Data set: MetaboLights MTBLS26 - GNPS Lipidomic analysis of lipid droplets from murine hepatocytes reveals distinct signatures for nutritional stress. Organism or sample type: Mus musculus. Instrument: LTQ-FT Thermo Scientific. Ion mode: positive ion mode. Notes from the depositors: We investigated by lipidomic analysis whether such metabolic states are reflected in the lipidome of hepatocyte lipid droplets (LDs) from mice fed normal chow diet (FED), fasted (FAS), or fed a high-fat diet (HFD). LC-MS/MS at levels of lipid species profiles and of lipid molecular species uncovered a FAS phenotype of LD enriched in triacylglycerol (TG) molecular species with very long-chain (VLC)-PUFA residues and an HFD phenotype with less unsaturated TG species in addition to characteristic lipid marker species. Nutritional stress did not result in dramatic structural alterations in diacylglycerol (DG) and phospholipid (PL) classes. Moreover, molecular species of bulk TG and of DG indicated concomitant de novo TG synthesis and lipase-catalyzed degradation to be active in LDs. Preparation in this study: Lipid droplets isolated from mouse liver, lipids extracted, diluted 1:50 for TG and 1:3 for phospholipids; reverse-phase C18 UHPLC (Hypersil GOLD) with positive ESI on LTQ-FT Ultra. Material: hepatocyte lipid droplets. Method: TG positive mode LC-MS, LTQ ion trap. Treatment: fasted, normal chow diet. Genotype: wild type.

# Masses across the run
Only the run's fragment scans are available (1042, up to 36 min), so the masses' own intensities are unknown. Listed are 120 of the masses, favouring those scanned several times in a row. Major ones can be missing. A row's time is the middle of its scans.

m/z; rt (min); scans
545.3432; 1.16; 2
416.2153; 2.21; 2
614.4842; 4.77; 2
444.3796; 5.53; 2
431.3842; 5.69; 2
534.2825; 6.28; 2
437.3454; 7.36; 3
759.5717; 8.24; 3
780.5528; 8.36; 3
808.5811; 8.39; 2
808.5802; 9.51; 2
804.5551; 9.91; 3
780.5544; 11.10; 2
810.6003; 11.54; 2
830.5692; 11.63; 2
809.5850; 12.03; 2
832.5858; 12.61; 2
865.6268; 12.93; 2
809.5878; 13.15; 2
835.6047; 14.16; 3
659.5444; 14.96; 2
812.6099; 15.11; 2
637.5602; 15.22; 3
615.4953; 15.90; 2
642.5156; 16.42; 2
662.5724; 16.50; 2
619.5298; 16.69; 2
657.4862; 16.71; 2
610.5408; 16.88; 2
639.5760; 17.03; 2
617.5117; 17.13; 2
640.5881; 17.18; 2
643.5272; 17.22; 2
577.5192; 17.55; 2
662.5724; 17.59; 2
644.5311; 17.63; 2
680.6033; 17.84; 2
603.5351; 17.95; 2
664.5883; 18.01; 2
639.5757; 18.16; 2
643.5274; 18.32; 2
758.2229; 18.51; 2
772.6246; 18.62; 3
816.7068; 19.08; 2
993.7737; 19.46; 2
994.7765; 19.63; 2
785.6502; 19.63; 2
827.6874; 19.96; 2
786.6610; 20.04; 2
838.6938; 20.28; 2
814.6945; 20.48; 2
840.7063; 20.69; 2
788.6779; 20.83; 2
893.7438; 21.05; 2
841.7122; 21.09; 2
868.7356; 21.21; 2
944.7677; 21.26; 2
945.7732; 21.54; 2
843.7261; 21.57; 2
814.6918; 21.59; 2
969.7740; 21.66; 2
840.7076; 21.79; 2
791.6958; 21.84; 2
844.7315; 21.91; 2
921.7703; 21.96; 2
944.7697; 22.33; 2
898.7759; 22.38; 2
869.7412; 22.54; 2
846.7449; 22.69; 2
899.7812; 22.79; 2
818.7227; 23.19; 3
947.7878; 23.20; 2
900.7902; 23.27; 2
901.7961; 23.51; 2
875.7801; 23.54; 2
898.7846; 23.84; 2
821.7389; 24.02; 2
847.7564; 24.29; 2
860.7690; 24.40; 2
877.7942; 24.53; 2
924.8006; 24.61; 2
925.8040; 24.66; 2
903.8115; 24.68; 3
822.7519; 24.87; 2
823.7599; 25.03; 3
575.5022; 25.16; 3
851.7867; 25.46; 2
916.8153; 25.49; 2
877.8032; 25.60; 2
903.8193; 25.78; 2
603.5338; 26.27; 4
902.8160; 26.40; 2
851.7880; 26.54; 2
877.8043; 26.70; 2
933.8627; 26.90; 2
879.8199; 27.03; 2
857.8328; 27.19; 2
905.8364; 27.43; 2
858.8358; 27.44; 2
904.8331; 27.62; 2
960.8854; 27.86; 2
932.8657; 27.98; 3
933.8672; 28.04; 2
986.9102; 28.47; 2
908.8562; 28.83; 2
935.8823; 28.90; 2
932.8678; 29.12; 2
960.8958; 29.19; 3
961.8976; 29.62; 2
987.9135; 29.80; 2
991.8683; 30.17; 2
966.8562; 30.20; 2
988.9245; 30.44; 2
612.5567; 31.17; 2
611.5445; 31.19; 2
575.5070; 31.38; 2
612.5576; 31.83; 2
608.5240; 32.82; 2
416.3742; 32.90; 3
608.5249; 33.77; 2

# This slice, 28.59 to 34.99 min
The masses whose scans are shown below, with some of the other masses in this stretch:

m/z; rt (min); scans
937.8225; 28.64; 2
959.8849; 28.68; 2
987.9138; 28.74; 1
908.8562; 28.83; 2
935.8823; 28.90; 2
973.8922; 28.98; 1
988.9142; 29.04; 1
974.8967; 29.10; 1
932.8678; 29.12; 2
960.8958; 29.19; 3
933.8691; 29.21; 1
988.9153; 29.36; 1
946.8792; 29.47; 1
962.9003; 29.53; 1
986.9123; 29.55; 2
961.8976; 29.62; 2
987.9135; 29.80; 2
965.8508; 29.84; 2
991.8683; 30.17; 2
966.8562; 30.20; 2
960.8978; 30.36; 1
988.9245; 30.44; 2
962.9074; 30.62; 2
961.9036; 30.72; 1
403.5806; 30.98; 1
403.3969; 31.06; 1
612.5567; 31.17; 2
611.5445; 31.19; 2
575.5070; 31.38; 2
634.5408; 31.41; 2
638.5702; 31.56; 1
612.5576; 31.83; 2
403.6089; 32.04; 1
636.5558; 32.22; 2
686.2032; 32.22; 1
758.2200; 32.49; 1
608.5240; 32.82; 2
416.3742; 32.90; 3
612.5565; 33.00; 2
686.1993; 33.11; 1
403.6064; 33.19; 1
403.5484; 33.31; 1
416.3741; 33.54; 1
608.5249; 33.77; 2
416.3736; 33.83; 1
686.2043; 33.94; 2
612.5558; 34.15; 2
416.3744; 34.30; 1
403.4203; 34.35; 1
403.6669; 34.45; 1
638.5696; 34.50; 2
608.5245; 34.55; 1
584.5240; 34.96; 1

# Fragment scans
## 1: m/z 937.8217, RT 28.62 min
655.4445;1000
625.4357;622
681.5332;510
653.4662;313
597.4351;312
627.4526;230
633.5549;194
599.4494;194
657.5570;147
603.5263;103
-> Ion formula C59H110NaO6+; adduct and structure open. Another ion of the same compound would help confirm this. Some main peaks are unassigned, so the spectrum may be mixed.

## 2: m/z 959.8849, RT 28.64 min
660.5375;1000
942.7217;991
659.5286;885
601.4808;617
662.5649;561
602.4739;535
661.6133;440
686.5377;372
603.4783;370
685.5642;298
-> Tentative composition C61H116NO6+. What was isolated is the M+1 isotope of that ion.

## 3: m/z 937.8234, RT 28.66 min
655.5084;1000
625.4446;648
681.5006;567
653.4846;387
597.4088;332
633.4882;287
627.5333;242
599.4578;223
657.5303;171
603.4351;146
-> Tentative composition C61H109O6+. Some main peaks are unassigned, so the spectrum may be mixed.

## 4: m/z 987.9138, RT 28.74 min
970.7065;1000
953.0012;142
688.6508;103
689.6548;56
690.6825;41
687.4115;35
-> Tentative composition C63H120NO6+. What was isolated is the M+1 isotope of that ion.

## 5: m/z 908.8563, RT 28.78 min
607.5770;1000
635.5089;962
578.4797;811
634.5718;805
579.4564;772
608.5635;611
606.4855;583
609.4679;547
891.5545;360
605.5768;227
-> Tentative composition C57H112NO6+. What was isolated is the M+2 isotope of that ion.

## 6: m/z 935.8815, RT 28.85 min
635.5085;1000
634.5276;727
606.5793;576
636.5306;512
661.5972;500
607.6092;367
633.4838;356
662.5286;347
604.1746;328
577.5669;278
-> Tentative composition C59H116NO6+. What was isolated is the M+1 isotope of that ion.

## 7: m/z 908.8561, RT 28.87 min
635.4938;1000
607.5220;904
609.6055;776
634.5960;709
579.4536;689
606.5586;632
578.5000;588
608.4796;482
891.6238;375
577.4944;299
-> Tentative composition C57H112NO6+. What was isolated is the M+2 isotope of that ion.

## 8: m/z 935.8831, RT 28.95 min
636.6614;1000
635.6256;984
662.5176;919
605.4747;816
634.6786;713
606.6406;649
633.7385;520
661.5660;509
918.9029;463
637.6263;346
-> Tentative composition C59H116NO6+. What was isolated is the M+1 isotope of that ion.

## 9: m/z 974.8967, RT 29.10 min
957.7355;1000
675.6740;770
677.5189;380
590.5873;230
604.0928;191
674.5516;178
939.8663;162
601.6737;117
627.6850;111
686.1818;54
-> Tentative composition C62H118NO6+. What was isolated is the M+2 isotope of that ion.

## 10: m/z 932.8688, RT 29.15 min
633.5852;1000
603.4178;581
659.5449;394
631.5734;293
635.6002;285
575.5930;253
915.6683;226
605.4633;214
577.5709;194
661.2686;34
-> Ion formula C59H114NO6+; adduct and structure open.

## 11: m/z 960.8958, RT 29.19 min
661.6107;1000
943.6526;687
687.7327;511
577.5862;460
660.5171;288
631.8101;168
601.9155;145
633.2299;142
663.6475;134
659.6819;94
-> Likely formula C61H114O6 ([M+NH4]+, ion C61H118NO6+). Confidence 0.82.
Annotated peaks: 577.5862 = C39H77O2+; 661.6107 = C43H81O4+; 687.7327 = C48H95O+

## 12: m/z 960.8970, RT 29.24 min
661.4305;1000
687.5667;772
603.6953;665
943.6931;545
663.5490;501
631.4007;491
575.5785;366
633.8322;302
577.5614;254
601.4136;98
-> Tentative composition C61H118NO6+. Some main peaks are unassigned, so the spectrum may be mixed.

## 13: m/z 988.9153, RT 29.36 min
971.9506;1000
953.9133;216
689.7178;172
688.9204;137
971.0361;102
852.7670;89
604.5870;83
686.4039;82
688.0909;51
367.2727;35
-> Tentative composition C63H120NO6+. What was isolated is the M+2 isotope of that ion.

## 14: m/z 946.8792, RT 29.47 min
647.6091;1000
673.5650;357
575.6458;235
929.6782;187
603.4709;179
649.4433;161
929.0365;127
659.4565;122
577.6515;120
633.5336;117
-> Tentative composition C60H116NO6+.

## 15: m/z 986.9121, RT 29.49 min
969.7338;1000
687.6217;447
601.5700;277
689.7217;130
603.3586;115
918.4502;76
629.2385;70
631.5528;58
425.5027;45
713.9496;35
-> Tentative composition C63H120NO6+. Some main peaks are unassigned, so the spectrum may be mixed.

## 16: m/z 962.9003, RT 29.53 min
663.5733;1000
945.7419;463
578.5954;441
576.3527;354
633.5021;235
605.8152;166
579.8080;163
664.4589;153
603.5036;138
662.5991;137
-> Tentative composition C61H118NO6+. What was isolated is the M+2 isotope of that ion.

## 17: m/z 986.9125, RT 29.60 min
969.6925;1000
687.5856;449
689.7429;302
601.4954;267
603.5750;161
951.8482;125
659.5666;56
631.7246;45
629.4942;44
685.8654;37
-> Tentative composition C63H120NO6+. Some main peaks are unassigned, so the spectrum may be mixed.

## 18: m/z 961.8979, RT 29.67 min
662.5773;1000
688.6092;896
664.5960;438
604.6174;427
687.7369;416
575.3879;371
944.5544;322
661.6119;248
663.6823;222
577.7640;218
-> Tentative composition C61H118NO6+. What was isolated is the M+1 isotope of that ion. Confidence 0.61.

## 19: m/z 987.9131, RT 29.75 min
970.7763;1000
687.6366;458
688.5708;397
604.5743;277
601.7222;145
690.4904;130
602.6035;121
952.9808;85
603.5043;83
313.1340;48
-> Tentative composition C63H120NO6+. What was isolated is the M+1 isotope of that ion.

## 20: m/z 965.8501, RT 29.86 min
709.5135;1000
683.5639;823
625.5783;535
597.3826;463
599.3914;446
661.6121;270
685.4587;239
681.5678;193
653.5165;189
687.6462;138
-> Tentative composition C61H114NaO6+. Another ion of the same compound would help confirm this. Some main peaks are unassigned, so the spectrum may be mixed.

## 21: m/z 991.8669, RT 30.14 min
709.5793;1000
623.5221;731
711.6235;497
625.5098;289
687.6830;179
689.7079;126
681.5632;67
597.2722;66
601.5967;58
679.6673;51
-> Likely formula C65H114O6 ([M+H]+, ion C65H115O6+). Confidence 0.74.
Annotated peaks: 601.5967 = C41H77O2+; 623.5221 = C38H71O6+; 687.6830 = C50H87+; 709.5793 = C46H77O5+; 711.6235 = C47H83O4+

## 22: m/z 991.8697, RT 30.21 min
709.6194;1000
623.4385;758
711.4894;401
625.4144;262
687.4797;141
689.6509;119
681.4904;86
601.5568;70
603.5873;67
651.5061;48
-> Tentative composition C65H115O6+. Some main peaks are unassigned, so the spectrum may be mixed.

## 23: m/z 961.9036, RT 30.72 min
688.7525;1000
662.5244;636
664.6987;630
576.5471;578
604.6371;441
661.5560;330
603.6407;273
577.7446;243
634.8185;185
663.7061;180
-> Tentative composition C61H118NO6+. What was isolated is the M+1 isotope of that ion.

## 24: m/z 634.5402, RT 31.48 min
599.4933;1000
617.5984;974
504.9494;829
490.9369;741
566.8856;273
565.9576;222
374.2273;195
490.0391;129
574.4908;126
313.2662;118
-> Tentative composition C37H73NNaO5+. Another ion of the same compound would help confirm this. Some main peaks are unassigned, so the spectrum may be mixed.

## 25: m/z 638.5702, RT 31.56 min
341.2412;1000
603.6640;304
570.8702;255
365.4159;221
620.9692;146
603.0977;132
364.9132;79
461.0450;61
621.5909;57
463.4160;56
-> Tentative composition C39H76NO5+. This scan alone may not settle the call. Some main peaks are unassigned, so the spectrum may be mixed.

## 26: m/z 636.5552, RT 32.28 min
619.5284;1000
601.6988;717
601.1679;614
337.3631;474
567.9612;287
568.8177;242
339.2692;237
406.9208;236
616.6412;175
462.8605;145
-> Likely inorganic or metal-containing ion. Confidence 0.65.

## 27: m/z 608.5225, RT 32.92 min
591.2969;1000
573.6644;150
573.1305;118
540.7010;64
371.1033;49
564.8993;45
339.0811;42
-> Ion formula C35H71NNaO5+; adduct and structure open. Another ion of the same compound would help confirm this. Some main peaks are unassigned, so the spectrum may be mixed.

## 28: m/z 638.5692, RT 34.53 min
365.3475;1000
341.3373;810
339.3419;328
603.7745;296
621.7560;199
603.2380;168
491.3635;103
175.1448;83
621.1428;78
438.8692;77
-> Tentative composition C39H76NO5+. This scan alone may not settle the call. Some main peaks are unassigned, so the spectrum may be mixed.

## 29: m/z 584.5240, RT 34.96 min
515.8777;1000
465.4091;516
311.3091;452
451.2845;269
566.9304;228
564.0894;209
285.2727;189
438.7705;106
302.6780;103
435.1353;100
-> Tentative composition C35H70NO5+. This scan alone may not settle the call. Some main peaks are unassigned, so the spectrum may be mixed.

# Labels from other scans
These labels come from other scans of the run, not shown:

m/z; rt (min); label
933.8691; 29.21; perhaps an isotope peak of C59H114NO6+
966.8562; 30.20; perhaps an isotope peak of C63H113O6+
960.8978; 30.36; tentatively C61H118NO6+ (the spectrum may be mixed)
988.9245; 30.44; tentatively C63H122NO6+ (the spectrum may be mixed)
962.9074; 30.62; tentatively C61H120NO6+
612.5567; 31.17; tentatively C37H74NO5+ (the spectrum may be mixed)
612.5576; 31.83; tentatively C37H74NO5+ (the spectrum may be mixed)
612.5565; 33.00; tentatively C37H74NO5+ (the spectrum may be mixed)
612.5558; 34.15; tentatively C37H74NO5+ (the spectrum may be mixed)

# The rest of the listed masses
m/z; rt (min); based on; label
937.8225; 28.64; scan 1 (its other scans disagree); probably C59H110NaO6+ (the spectrum may be mixed)
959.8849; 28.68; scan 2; perhaps an isotope peak of C61H116NO6+
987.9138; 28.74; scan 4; perhaps an isotope peak of C63H120NO6+
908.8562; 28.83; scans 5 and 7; perhaps an isotope peak of C57H112NO6+
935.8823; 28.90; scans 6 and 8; perhaps an isotope peak of C59H116NO6+
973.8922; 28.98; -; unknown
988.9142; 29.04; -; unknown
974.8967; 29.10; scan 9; perhaps an isotope peak of C62H118NO6+
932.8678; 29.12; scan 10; probably C59H114NO6+
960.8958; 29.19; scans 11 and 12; probably C61H114O6 [M+NH4]+
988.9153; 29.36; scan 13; perhaps an isotope peak of C63H120NO6+
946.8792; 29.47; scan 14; tentatively C60H116NO6+
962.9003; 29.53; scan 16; perhaps an isotope peak of C61H118NO6+
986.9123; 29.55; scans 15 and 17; tentatively C63H120NO6+ (the spectrum may be mixed)
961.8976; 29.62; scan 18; perhaps an isotope peak of C61H118NO6+
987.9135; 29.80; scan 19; perhaps an isotope peak of C63H120NO6+
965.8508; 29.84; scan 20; tentatively C61H114NaO6+ (the spectrum may be mixed)
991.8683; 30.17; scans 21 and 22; probably C65H114O6 [M+H]+
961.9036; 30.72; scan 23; perhaps an isotope peak of C61H118NO6+
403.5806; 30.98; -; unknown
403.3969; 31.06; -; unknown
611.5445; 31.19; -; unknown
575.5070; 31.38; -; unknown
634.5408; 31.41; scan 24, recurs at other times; tentatively C37H73NNaO5+ (the spectrum may be mixed) (perhaps background, or a peak's tail)
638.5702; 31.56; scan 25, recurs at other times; tentatively C39H76NO5+ (the spectrum may be mixed) (perhaps background, or a peak's tail)
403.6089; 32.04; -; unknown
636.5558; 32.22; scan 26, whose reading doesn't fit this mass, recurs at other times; unknown (perhaps background, or a peak's tail)
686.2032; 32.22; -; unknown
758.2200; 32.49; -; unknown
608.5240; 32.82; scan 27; probably C35H71NNaO5+ (the spectrum may be mixed)
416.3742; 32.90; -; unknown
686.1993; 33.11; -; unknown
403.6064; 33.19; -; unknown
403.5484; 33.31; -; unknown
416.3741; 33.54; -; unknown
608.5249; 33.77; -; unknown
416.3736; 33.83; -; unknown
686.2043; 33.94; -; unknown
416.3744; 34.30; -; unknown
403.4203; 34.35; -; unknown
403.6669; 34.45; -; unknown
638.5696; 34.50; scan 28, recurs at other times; tentatively C39H76NO5+ (the spectrum may be mixed) (perhaps background, or a peak's tail)
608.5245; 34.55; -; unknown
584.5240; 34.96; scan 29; tentatively C35H70NO5+ (the spectrum may be mixed)